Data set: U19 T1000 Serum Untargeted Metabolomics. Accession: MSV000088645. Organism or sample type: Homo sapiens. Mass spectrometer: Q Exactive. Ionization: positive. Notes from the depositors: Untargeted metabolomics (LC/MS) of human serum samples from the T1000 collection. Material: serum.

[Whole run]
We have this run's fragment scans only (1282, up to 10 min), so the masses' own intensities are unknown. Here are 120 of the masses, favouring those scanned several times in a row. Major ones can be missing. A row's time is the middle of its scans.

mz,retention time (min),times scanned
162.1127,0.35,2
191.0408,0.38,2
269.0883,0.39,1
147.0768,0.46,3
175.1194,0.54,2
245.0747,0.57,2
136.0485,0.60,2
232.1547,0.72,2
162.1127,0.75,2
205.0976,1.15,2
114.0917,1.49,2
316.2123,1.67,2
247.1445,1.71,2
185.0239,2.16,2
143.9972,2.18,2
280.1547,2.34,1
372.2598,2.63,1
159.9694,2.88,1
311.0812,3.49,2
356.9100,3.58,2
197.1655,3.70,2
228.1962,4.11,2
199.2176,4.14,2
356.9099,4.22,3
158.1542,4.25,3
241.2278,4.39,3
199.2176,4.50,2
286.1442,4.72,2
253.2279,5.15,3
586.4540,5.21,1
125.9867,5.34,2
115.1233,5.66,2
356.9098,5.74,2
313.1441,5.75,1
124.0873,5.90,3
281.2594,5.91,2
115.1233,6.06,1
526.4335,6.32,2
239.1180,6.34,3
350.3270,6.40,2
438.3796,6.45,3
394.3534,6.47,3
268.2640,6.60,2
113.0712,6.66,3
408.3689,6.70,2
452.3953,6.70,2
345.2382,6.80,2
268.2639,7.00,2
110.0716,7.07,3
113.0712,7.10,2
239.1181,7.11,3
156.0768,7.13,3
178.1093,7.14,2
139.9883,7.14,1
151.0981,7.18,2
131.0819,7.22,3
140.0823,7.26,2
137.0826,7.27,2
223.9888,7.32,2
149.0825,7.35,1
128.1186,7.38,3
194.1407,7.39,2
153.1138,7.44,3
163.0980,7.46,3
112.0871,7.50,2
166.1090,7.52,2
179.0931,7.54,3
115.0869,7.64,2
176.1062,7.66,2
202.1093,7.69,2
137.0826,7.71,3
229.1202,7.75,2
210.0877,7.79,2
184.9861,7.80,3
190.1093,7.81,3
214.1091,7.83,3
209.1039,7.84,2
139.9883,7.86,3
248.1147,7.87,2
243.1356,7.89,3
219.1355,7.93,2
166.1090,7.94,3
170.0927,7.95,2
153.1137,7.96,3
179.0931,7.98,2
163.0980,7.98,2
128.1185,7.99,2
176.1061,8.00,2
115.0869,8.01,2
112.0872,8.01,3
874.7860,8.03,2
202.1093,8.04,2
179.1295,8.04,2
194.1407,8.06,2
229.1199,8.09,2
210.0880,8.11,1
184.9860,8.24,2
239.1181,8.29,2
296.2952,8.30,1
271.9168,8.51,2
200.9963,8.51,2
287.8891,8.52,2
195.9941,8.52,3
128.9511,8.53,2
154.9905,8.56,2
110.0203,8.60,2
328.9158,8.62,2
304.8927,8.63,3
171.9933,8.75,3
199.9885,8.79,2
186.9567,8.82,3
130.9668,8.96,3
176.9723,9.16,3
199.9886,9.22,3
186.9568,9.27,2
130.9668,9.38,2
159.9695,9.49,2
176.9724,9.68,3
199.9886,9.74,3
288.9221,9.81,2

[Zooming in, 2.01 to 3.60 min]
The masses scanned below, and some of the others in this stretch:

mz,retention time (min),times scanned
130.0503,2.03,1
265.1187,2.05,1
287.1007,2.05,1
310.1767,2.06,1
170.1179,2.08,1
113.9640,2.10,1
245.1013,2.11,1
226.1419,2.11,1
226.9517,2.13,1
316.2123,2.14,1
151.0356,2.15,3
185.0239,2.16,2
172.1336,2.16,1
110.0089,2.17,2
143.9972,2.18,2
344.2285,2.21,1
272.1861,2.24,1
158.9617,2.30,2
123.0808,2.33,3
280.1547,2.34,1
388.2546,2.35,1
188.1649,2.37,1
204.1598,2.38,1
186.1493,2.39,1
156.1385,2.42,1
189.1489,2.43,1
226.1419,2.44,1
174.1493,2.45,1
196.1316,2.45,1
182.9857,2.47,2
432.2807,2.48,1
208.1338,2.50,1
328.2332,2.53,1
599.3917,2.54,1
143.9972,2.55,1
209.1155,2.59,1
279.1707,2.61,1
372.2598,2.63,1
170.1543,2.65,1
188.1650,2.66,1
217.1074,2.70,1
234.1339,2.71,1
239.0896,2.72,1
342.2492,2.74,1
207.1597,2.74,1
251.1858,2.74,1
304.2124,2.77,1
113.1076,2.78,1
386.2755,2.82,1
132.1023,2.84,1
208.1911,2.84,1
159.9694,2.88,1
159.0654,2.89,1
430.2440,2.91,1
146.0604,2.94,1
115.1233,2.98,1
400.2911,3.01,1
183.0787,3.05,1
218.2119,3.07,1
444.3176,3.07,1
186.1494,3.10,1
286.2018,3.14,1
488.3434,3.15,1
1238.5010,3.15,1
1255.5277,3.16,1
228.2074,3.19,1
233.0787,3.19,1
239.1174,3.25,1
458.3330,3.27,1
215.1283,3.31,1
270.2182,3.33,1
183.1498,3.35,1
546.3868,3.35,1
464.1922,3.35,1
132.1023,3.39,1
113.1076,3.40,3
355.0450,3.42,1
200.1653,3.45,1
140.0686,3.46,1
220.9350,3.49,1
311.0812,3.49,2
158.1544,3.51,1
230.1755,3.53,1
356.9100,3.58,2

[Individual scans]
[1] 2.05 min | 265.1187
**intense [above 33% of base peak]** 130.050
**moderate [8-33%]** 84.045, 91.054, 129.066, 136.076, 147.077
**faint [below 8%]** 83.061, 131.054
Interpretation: Phenylacetylglutamine, C13H16N2O4, [M+H]+, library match (level 2). SMILES NC(=O)CCC(NC(=O)Cc1ccccc1)C(=O)O.
Peak formulas, by exact mass:
  m/z 83.061 C4H7N2+ loss of C9H10O4
  m/z 84.045 C4H6NO+ loss of C9H11NO3
  m/z 91.054 C7H7+ benzyl/tropylium
  m/z 129.066 C5H9N2O2+ loss of C8H8O2
  m/z 130.050 C5H8NO3+ loss of C8H9NO
  m/z 136.076 C8H10NO+ loss of C5H7NO3
  m/z 147.077 C5H11N2O3+ loss of C8H6O

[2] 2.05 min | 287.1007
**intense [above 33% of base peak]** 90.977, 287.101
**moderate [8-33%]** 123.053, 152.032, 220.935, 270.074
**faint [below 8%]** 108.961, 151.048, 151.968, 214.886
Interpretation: Appears at about the same time as scan 1, and together they fit one molecule, C13H16N2O4, as [M+H]+ there and [M+Na]+ here. So this ion is probably C13H16N2NaO4+.

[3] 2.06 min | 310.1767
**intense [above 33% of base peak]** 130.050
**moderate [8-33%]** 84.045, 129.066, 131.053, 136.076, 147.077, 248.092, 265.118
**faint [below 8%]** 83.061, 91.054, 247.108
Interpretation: Best ion formula, uncertain: C15H24N3O4+. (p = 0.89). Likely class: Carboxylic acids and derivatives.
Peak formulas, by exact mass:
  m/z 83.061 C4H7N2+
  m/z 84.045 C4H6NO+
  m/z 91.054 C7H7+
  m/z 129.066 C5H9N2O2+ loss of C10H15NO2
  m/z 130.050 C5H8NO3+ loss of C10H16N2O
  m/z 136.076 C8H10NO+ loss of C7H14N2O3
  m/z 147.077 C5H11N2O3+ loss of C10H13NO
  m/z 247.108 C13H15N2O3+
  m/z 265.118 C13H17N2O4+ loss of C2H7N

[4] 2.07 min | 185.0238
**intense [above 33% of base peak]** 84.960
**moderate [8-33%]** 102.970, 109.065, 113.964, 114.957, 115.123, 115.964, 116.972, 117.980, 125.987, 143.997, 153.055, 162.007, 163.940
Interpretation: Likely inorganic or metal-containing ion. (p = 0.80)

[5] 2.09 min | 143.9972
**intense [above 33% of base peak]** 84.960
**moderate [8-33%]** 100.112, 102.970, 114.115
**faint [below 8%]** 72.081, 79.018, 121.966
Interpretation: Formula: undetermined. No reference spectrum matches.

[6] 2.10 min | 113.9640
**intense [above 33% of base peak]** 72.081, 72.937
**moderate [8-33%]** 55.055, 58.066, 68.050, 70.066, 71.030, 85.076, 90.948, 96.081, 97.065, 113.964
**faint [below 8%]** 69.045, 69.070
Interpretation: Probably not a sample metabolite as such: iron adduct ion, FeC2H4NO+. A better scan would help confirm this. (p = 0.95)

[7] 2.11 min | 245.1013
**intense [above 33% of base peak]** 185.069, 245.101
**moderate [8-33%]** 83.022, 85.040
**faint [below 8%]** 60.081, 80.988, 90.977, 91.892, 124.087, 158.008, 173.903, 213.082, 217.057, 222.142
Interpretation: Best ion formula, uncertain: C10H14N4NaO2+. (p = 0.59).
Peak formulas, by exact mass:
  m/z 60.081 C3H10N+ loss of C7H4N3NaO2
  m/z 85.040 C3H5N2O+ loss of C7H9N2NaO
  m/z 124.087 C6H10N3+ loss of C4H4NNaO2
  m/z 185.069 C9H10N2NaO+ loss of CH4N2O
  m/z 245.101 precursor

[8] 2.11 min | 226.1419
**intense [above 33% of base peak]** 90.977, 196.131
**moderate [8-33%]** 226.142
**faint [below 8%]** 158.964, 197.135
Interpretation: Best ion formula, uncertain: C10H21NNaO3+. This ion alone may not settle the call. Much of the strong signal is not assigned to this ion.

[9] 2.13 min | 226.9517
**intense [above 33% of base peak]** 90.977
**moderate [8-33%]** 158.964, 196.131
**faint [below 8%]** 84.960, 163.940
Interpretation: Likely salt cluster ion. (p = 0.80)

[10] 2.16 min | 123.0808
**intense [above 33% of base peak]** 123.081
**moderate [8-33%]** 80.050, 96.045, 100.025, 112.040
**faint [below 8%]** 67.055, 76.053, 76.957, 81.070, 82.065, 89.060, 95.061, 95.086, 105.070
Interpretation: Likely formula C8H10O ([M+H]+, ion C8H11O+).

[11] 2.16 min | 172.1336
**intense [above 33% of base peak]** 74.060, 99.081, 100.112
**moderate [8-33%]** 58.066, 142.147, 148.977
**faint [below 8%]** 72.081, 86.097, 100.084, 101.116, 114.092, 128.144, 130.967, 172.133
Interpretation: Likely formula C9H17NO2 ([M+H]+, ion C9H18NO2+). (p = 0.86).
Peak formulas, by exact mass:
  m/z 58.066 C3H8N+ loss of C6H10O2
  m/z 72.081 C4H10N+ loss of C5H8O2
  m/z 74.060 C3H8NO+ loss of C6H10O
  m/z 86.097 C5H12N+ loss of C4H6O2
  m/z 99.081 C6H11O+ loss of C3H7NO
  m/z 100.112 C6H14N+ loss of C3H4O2
  m/z 114.092 C6H12NO+ loss of C3H6O
  m/z 128.144 C8H18N+ loss of CO2
  m/z 172.133 precursor

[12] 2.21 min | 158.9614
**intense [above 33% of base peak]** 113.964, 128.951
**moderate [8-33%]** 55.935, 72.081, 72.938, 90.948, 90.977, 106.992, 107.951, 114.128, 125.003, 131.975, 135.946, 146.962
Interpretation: Likely salt cluster ion. (p = 0.80)

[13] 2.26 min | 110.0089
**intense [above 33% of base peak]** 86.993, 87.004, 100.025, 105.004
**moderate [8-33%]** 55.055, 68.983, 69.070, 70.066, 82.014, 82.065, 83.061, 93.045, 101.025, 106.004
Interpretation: Probably not a sample metabolite as such: magnesium adduct ion, MgC3H4NO2+. (p = 0.88)

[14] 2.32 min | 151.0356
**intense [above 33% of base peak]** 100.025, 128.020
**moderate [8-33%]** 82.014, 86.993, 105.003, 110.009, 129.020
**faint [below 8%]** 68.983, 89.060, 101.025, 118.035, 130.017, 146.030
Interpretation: Probably not a sample metabolite as such: magnesium adduct ion, MgC5H7N2O2+. (p = 0.79)

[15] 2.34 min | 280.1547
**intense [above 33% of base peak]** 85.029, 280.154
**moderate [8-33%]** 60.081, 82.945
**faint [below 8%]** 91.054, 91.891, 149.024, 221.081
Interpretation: Ion formula C15H22NO4+; adduct and structure open. (p = 1.00).
Peak formulas, by exact mass:
  m/z 60.081 C3H10N+
  m/z 85.029 C4H5O2+ loss of C11H17NO2
  m/z 91.054 C7H7+ loss of C8H15NO4
  m/z 149.024 C8H5O3+ loss of C7H17NO
  m/z 221.081 C12H13O4+ loss of C3H9N
  m/z 280.154 precursor

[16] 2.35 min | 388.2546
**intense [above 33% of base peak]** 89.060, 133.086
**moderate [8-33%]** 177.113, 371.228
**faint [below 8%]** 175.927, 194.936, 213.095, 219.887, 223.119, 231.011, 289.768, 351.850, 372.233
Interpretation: [M+NH4]+ of C16H34O9, probably Octaethylene glycol, OCCOCCOCCOCCOCCOCCOCCOCCO. (p = 0.87).
Peak formulas, by exact mass:
  m/z 89.060 C4H9O2+
  m/z 133.086 C6H13O3+
  m/z 177.113 C8H17O4+
  m/z 371.228 C16H35O9+ loss of NH3
Possible structures for C16H34O9 [M+NH4]+ (probability):
  Octaethylene glycol, OCCOCCOCCOCCOCCOCCOCCOCCO: 87%
  not listed: 13%

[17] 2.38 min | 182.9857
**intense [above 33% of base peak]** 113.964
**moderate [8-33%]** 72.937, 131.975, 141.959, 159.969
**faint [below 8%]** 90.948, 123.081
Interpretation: Likely inorganic or metal-containing ion. (p = 0.80)

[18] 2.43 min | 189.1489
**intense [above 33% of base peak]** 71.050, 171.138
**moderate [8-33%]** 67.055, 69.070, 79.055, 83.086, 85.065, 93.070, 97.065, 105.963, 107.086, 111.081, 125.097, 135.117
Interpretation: Likely formula C10H20O3 ([M+H]+, ion C10H21O3+). (p = 0.98).
Peak formulas, by exact mass:
  m/z 67.055 C5H7+
  m/z 69.070 C5H9+ loss of C5H12O3
  m/z 71.050 C4H7O+ loss of C6H14O2
  m/z 79.055 C6H7+
  m/z 83.086 C6H11+ loss of C4H10O3
  m/z 85.065 C5H9O+ loss of C5H12O2
  m/z 93.070 C7H9+
  m/z 97.065 C6H9O+
  m/z 107.086 C8H11+
  m/z 111.081 C7H11O+
  m/z 125.097 C8H13O+
  m/z 135.117 C10H15+ loss of 3 H2O
  m/z 171.138 C10H19O2+ loss of H2O
Possible structures for C10H20O3 [M+H]+ (probability):
  10-Hydroxydecanoic acid, O=C(O)CCCCCCCCCO: 6%
  2,6-Dimethyl-7-octene-2,3,6-triol, C=CC(C)(O)CCC(O)C(C)(C)O: 4%
  not listed: 90%

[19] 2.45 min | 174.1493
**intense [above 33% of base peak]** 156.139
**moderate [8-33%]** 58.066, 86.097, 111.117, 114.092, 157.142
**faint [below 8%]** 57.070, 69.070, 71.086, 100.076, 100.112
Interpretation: Likely formula C9H19NO2 ([M+H]+, ion C9H20NO2+). (p = 0.86).
Peak formulas, by exact mass:
  m/z 57.070 C4H9+ loss of C5H11NO2
  m/z 58.066 C3H8N+ loss of C6H12O2
  m/z 69.070 C5H9+ loss of C4H11NO2
  m/z 71.086 C5H11+ loss of C4H9NO2
  m/z 86.097 C5H12N+ loss of C4H8O2
  m/z 100.076 C5H10NO+ loss of C4H10O
  m/z 100.112 C6H14N+ loss of C3H6O2
  m/z 111.117 C8H15+ loss of CH5NO2
  m/z 114.092 C6H12NO+ loss of C3H8O
  m/z 156.139 C9H18NO+ loss of H2O

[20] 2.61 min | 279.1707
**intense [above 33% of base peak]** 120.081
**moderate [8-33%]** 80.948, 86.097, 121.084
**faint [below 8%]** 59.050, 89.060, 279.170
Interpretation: Likely formula C15H22N2O3 ([M+H]+, ion C15H23N2O3+). (p = 0.96).
Peak formulas, by exact mass:
  m/z 59.050 C3H7O+
  m/z 86.097 C5H12N+ loss of C10H11NO3
  m/z 120.081 C8H10N+ loss of C7H13NO3
  m/z 279.170 precursor

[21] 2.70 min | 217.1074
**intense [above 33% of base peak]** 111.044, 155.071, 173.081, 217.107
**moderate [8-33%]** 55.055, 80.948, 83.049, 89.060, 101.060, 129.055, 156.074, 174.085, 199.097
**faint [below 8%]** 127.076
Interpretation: Ion formula C10H17O5+; adduct and structure open. (p = 0.99).
Peak formulas, by exact mass:
  m/z 55.055 C4H7+ loss of C6H10O5
  m/z 83.049 C5H7O+ loss of C5H10O4
  m/z 89.060 C4H9O2+ loss of C6H8O3
  m/z 101.060 C5H9O2+ loss of C5H8O3
  m/z 111.044 C6H7O2+ loss of C4H10O3
  m/z 127.076 C7H11O2+ loss of C3H6O3
  m/z 129.055 C6H9O3+ loss of C4H8O2
  m/z 155.071 C8H11O3+ loss of C2H6O2
  m/z 173.081 C8H13O4+ loss of C2H4O
  m/z 199.097 C10H15O4+ loss of H2O
  m/z 217.107 precursor

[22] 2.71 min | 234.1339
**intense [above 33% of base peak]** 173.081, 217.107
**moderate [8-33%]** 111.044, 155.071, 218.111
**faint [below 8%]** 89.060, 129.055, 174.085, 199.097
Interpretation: Ion formula C10H20NO5+; adduct and structure open. (p = 1.00).
Peak formulas, by exact mass:
  m/z 89.060 C4H9O2+ loss of C6H11NO3
  m/z 111.044 C6H7O2+
  m/z 129.055 C6H9O3+ loss of C4H11NO2
  m/z 155.071 C8H11O3+
  m/z 173.081 C8H13O4+ loss of C2H7NO
  m/z 199.097 C10H15O4+ loss of H2O + NH3
  m/z 217.107 C10H17O5+ loss of NH3

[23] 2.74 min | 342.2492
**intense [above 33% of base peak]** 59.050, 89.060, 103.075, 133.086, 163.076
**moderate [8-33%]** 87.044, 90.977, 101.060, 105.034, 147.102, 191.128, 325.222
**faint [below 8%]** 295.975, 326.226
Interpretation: Likely formula C15H32O7 ([M+NH4]+, ion C15H36NO7+). (p = 0.96).
Peak formulas, by exact mass:
  m/z 59.050 C3H7O+
  m/z 87.044 C4H7O2+
  m/z 89.060 C4H9O2+
  m/z 101.060 C5H9O2+
  m/z 103.075 C5H11O2+
  m/z 105.034 C7H5O+
  m/z 133.086 C6H13O3+
  m/z 147.102 C7H15O3+
  m/z 163.076 C10H11O2+
  m/z 325.222 C15H33O7+ loss of NH3
Possible structures for C15H32O7 [M+NH4]+ (probability):
  CCOCCOCCOCCOCCOCCOCCOC: 11%
  COCCOCCCOCCOCCOCCOCCOC (in silico): 8%
  OCCCOCCCOCCCOCCOCCOCCO (in silico): 3%
  not listed: 78%

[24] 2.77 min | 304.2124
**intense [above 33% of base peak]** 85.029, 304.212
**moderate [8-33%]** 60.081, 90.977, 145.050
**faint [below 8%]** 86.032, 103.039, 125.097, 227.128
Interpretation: CAR 8:0;O, C15H29NO5, [M+H]+; acylcarnitine by its class-specific fragments. Only the carbons, unsaturation and extra oxygens of the chain are known.
Peak formulas, by exact mass:
  m/z 60.081 C3H10N+
  m/z 85.029 C4H5O2+
  m/z 103.039 C4H7O3+
  m/z 125.097 C8H13O+ loss of C7H17NO4
  m/z 145.050 C6H9O4+ loss of C9H21NO
  m/z 227.128 C12H19O4+
  m/z 304.212 precursor

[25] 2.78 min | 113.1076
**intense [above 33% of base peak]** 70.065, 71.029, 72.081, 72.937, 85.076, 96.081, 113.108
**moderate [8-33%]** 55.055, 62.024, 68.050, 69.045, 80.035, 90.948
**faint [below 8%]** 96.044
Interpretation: Ion formula C6H13N2+; adduct and structure open. (p = 1.00).
Peak formulas, by exact mass:
  m/z 55.055 C4H7+ loss of C2H6N2
  m/z 68.050 C4H6N+ loss of C2H7N
  m/z 69.045 C3H5N2+ loss of C3H8
  m/z 70.065 C4H8N+ loss of C2H5N
  m/z 72.081 C4H10N+ loss of C2H3N
  m/z 85.076 C4H9N2+ loss of C2H4
  m/z 96.081 C6H10N+ loss of NH3
  m/z 113.108 precursor

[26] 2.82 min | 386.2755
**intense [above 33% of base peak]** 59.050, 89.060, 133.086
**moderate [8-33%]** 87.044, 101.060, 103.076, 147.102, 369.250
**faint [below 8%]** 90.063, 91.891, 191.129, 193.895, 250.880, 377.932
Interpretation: Likely formula C17H36O8 ([M+NH4]+, ion C17H40NO8+). (p = 0.97). Likely class: Organooxygen compounds.
Peak formulas, by exact mass:
  m/z 59.050 C3H7O+
  m/z 87.044 C4H7O2+
  m/z 89.060 C4H9O2+
  m/z 101.060 C5H9O2+
  m/z 103.076 C5H11O2+
  m/z 133.086 C6H13O3+
  m/z 147.102 C7H15O3+
  m/z 191.129 C9H19O4+
  m/z 369.250 C17H37O8+ loss of NH3

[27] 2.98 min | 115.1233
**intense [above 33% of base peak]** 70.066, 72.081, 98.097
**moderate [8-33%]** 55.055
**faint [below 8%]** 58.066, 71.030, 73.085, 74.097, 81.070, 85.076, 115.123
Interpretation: Likely formula C6H14N2 ([M+H]+, ion C6H15N2+). (p = 0.93).
Peak formulas, by exact mass:
  m/z 55.055 C4H7+ loss of C2H8N2
  m/z 58.066 C3H8N+ loss of C3H7N
  m/z 70.066 C4H8N+ loss of C2H7N
  m/z 72.081 C4H10N+ loss of C2H5N
  m/z 74.097 C4H12N+ loss of C2H3N
  m/z 85.076 C4H9N2+ loss of C2H6
  m/z 98.097 C6H12N+ loss of NH3
  m/z 115.123 precursor
Possible structures for C6H14N2 [M+H]+ (probability):
  2-(butylideneamino)ethanamine, CCCC=NCCN: 12%
  2,3-dimethylpiperazine, CC1NCCNC1C: 3%
  not listed: 85%

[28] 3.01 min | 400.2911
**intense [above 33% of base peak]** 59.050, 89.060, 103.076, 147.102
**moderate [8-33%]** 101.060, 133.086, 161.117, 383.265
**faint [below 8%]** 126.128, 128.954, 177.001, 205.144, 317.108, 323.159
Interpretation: Likely formula C18H38O8 ([M+NH4]+, ion C18H42NO8+). (p = 0.98).
Peak formulas, by exact mass:
  m/z 59.050 C3H7O+
  m/z 89.060 C4H9O2+
  m/z 101.060 C5H9O2+
  m/z 103.076 C5H11O2+
  m/z 133.086 C6H13O3+
  m/z 147.102 C7H15O3+
  m/z 161.117 C8H17O3+
  m/z 205.144 C10H21O4+
  m/z 383.265 C18H39O8+ loss of NH3

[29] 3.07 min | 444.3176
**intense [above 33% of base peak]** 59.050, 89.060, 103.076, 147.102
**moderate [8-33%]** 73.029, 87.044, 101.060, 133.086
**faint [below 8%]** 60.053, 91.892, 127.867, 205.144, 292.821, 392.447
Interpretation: Likely formula C20H42O9 ([M+NH4]+, ion C20H46NO9+). (p = 0.97).
Peak formulas, by exact mass:
  m/z 59.050 C3H7O+
  m/z 73.029 C3H5O2+
  m/z 87.044 C4H7O2+
  m/z 89.060 C4H9O2+
  m/z 101.060 C5H9O2+
  m/z 103.076 C5H11O2+
  m/z 133.086 C6H13O3+
  m/z 147.102 C7H15O3+
  m/z 205.144 C10H21O4+

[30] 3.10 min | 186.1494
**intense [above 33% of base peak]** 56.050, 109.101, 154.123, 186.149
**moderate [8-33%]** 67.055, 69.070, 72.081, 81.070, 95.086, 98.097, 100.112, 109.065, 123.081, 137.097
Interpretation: Likely formula C10H19NO2 ([M+H]+, ion C10H20NO2+). (p = 0.91).
Peak formulas, by exact mass:
  m/z 56.050 C3H6N+ loss of C7H14O2
  m/z 67.055 C5H7+ loss of C5H13NO2
  m/z 69.070 C5H9+ loss of C5H11NO2
  m/z 72.081 C4H10N+ loss of C6H10O2
  m/z 81.070 C6H9+ loss of C4H11NO2
  m/z 95.086 C7H11+ loss of C3H9NO2
  m/z 98.097 C6H12N+ loss of C4H8O2
  m/z 100.112 C6H14N+ loss of C4H6O2
  m/z 109.065 C7H9O+
  m/z 109.101 C8H13+ loss of C2H7NO2
  m/z 123.081 C8H11O+
  m/z 137.097 C9H13O+
  m/z 154.123 C9H16NO+ loss of CH4O
  m/z 186.149 precursor
Possible structures for C10H19NO2 [M+H]+ (probability):
  methyl 2-[1-(aminomethyl)cyclohexyl]acetate, COC(=O)CC1(CN)CCCCC1: 23%
  not listed: 77%

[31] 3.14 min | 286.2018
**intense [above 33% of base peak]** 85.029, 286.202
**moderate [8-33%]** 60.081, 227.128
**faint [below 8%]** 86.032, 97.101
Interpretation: Ion formula C15H28NO4+; adduct and structure open. (p = 1.00). Likely class: Fatty Acyls.
Peak formulas, by exact mass:
  m/z 60.081 C3H10N+
  m/z 85.029 C4H5O2+
  m/z 97.101 C7H13+ loss of C8H15NO4
  m/z 227.128 C12H19O4+ loss of C3H9N
  m/z 286.202 precursor

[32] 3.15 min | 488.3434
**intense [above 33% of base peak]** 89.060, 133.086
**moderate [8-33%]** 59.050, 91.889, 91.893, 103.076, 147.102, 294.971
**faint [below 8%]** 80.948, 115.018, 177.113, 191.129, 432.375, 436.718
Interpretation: Likely formula C22H46O10 ([M+NH4]+, ion C22H50NO10+). (p = 0.93).
Peak formulas, by exact mass:
  m/z 59.050 C3H7O+
  m/z 89.060 C4H9O2+
  m/z 103.076 C5H11O2+
  m/z 133.086 C6H13O3+
  m/z 147.102 C7H15O3+
  m/z 177.113 C8H17O4+
  m/z 191.129 C9H19O4+
Possible structures for C22H46O10 [M+NH4]+ (probability):
  CCCOCCOCCOCCOCCOCCOCCOCCOCCOCCOC: 28%
  COCCOCCOCCOCCOCCOCCOCCOCCOCCOC(C)C: 11%
  not listed: 61%

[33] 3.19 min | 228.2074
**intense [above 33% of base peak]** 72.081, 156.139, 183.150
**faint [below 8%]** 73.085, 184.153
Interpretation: Ion formula C12H26N3O+; adduct and structure open. (p = 0.92).
Peak formulas, by exact mass:
  m/z 72.081 C4H10N+ loss of C8H16N2O
  m/z 156.139 C9H18NO+ loss of C3H8N2
  m/z 183.150 C10H19N2O+ loss of C2H7N

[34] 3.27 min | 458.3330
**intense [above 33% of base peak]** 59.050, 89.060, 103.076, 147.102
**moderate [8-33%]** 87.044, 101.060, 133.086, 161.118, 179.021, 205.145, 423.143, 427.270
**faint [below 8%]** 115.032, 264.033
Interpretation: Likely formula C21H44O9 ([M+NH4]+, ion C21H48NO9+). (p = 0.95).
Peak formulas, by exact mass:
  m/z 59.050 C3H7O+
  m/z 87.044 C4H7O2+
  m/z 89.060 C4H9O2+
  m/z 101.060 C5H9O2+
  m/z 103.076 C5H11O2+
  m/z 133.086 C6H13O3+
  m/z 147.102 C7H15O3+
  m/z 161.118 C8H17O3+
  m/z 205.145 C10H21O4+
Possible structures for C21H44O9 [M+NH4]+ (probability):
  CCCCOCCOCCOCCOCCOCCOCCOCCOCCOC: 17%
  not listed: 83%

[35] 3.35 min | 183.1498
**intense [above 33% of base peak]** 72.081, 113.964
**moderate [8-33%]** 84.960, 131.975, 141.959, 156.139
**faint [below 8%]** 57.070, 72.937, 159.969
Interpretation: Likely formula C10H18N2O ([M+H]+, ion C10H19N2O+). (p = 0.95).
Peak formulas, by exact mass:
  m/z 57.070 C4H9+ loss of C6H10N2O
  m/z 72.081 C4H10N+ loss of C6H9NO
  m/z 156.139 C9H18NO+ loss of HCN

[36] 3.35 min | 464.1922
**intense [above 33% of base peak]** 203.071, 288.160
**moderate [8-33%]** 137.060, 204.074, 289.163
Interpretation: Likely formula C23H29NO9 ([M+H]+, ion C23H30NO9+). (p = 0.98).
Peak formulas, by exact mass:
  m/z 137.060 C8H9O2+
  m/z 203.071 C12H11O3+
  m/z 288.160 C17H22NO3+ loss of C6H8O6
Possible structures for C23H29NO9 [M+H]+ (probability):
  COc1cc(C=CC=CC(=O)N2CCCCC2)ccc1OC1OC(C(=O)O)C(O)C(O)C1O (in silico): 21%
  COc1ccc(C=CC=CC(=O)N2CCCCC2)cc1OC1OC(C(=O)O)C(O)C(O)C1O (in silico): 3%
  not listed: 76%

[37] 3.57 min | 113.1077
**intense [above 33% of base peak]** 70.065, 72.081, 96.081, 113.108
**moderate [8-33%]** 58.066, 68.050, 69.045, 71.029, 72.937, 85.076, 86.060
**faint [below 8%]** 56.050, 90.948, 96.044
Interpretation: Ion formula C6H13N2+; adduct and structure open. (p = 1.00).
Peak formulas, by exact mass:
  m/z 56.050 C3H6N+ loss of C3H7N
  m/z 58.066 C3H8N+ loss of C3H5N
  m/z 68.050 C4H6N+ loss of C2H7N
  m/z 69.045 C3H5N2+ loss of C3H8
  m/z 70.065 C4H8N+ loss of C2H5N
  m/z 72.081 C4H10N+ loss of C2H3N
  m/z 85.076 C4H9N2+ loss of C2H4
  m/z 96.081 C6H10N+ loss of NH3
  m/z 113.108 precursor

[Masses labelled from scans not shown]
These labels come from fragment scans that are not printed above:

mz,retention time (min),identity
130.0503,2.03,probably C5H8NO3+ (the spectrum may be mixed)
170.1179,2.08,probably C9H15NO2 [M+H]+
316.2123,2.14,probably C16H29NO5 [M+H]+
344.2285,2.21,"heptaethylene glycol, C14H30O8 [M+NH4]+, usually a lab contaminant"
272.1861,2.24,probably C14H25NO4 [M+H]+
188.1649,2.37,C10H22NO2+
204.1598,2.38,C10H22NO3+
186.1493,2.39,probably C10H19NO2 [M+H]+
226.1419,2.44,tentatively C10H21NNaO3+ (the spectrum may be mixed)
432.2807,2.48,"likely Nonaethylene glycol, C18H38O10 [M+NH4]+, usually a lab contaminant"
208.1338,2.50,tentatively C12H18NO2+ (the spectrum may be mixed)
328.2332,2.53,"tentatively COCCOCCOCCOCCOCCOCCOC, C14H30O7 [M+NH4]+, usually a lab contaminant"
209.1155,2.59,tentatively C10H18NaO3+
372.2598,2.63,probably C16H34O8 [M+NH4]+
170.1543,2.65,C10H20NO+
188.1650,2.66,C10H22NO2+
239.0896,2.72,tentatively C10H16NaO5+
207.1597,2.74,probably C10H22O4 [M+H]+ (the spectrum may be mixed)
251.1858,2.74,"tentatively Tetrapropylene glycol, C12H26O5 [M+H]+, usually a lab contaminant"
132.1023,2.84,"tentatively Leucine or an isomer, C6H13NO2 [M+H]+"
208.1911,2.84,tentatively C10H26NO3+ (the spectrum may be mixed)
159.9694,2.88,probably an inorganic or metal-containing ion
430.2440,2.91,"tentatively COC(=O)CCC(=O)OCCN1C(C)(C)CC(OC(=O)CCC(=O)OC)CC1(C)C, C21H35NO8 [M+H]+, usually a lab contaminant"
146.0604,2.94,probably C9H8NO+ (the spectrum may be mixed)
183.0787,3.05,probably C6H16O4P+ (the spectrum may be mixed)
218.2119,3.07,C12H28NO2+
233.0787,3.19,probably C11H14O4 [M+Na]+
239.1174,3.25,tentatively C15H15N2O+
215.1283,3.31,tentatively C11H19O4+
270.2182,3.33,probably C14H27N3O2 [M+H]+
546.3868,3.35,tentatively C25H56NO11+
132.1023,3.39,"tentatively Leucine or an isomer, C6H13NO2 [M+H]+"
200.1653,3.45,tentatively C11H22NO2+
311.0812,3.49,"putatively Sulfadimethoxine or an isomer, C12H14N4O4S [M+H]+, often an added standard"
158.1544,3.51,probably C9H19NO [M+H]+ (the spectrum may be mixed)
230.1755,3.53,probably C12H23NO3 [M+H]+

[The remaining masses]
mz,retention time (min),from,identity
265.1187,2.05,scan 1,"putatively Phenylacetylglutamine, C13H16N2O4 [M+H]+"
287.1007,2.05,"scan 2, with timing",probably [M+Na]+ of the molecule that gives 265.1187 (putatively Phenylacetylglutamine)
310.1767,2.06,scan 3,tentatively C15H24N3O4+
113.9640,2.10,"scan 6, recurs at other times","probably an iron adduct ion (perhaps background, or a peak's tail)"
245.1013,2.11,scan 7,tentatively C10H14N4NaO2+
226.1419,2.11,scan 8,tentatively C10H21NNaO3+ (the spectrum may be mixed)
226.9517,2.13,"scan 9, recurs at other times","probably a salt cluster ion (perhaps background, or a peak's tail)"
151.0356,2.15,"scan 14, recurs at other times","probably a magnesium adduct ion (perhaps background, or a peak's tail)"
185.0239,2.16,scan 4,probably an inorganic or metal-containing ion
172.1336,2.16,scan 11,probably C9H17NO2 [M+H]+
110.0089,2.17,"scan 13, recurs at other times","probably a magnesium adduct ion (perhaps background, or a peak's tail)"
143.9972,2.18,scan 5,unassigned
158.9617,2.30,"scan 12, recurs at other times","probably a salt cluster ion (perhaps background, or a peak's tail)"
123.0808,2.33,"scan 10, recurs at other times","probably C8H10O [M+H]+ (perhaps background, or a peak's tail)"
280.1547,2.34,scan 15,C15H22NO4+
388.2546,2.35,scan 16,"likely Octaethylene glycol, C16H34O9 [M+NH4]+, usually a lab contaminant"
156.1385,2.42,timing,probably [M+H-H2O]+ of the molecule that gives 174.1493 (C9H19NO2)
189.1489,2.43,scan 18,probably C10H20O3 [M+H]+
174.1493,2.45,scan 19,probably C9H19NO2 [M+H]+
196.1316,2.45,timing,probably [M+Na]+ of the molecule that gives 174.1493 (C9H19NO2)
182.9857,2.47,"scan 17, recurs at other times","probably an inorganic or metal-containing ion (perhaps background, or a peak's tail)"
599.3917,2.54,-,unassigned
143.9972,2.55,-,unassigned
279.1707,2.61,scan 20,probably C15H22N2O3 [M+H]+
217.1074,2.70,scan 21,C10H17O5+
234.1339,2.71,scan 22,C10H20NO5+
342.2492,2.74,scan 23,probably C15H32O7 [M+NH4]+
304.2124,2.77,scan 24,"CAR 8:0;O, C15H29NO5 [M+H]+"
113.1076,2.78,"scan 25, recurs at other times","C6H13N2+ (perhaps background, or a peak's tail)"
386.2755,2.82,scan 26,probably C17H36O8 [M+NH4]+
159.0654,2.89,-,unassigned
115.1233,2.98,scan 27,probably C6H14N2 [M+H]+
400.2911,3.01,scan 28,probably C18H38O8 [M+NH4]+
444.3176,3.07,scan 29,probably C20H42O9 [M+NH4]+
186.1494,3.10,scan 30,probably C10H19NO2 [M+H]+
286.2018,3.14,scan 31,C15H28NO4+
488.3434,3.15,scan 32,probably C22H46O10 [M+NH4]+
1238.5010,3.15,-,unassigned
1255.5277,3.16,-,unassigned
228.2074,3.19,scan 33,C12H26N3O+
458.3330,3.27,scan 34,probably C21H44O9 [M+NH4]+
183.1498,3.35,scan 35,probably C10H18N2O [M+H]+
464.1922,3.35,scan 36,probably C23H29NO9 [M+H]+
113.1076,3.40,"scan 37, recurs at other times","C6H13N2+ (perhaps background, or a peak's tail)"
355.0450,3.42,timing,"probably [M+2Na-H]+ of the molecule that gives 311.0812 (putatively Sulfadimethoxine or an isomer), often an added standard"
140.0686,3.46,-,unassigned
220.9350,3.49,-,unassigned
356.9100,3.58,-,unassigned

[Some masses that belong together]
- At 2.05 min, 2 masses probably come from one molecule, putatively Phenylacetylglutamine (C13H16N2O4): 265.1187 [M+H]+ and 287.1007 [M+Na]+.
- At 2.45 min, 3 masses probably come from one molecule, C9H19NO2: 174.1493 [M+H]+, 196.1316 [M+Na]+ and 156.1385 [M+H-H2O]+.
- At 3.49 min, 2 masses probably come from one molecule, putatively Sulfadimethoxine or an isomer (C12H14N4O4S), often an added standard: 311.0812 [M+H]+ and 355.0450 [M+2Na-H]+.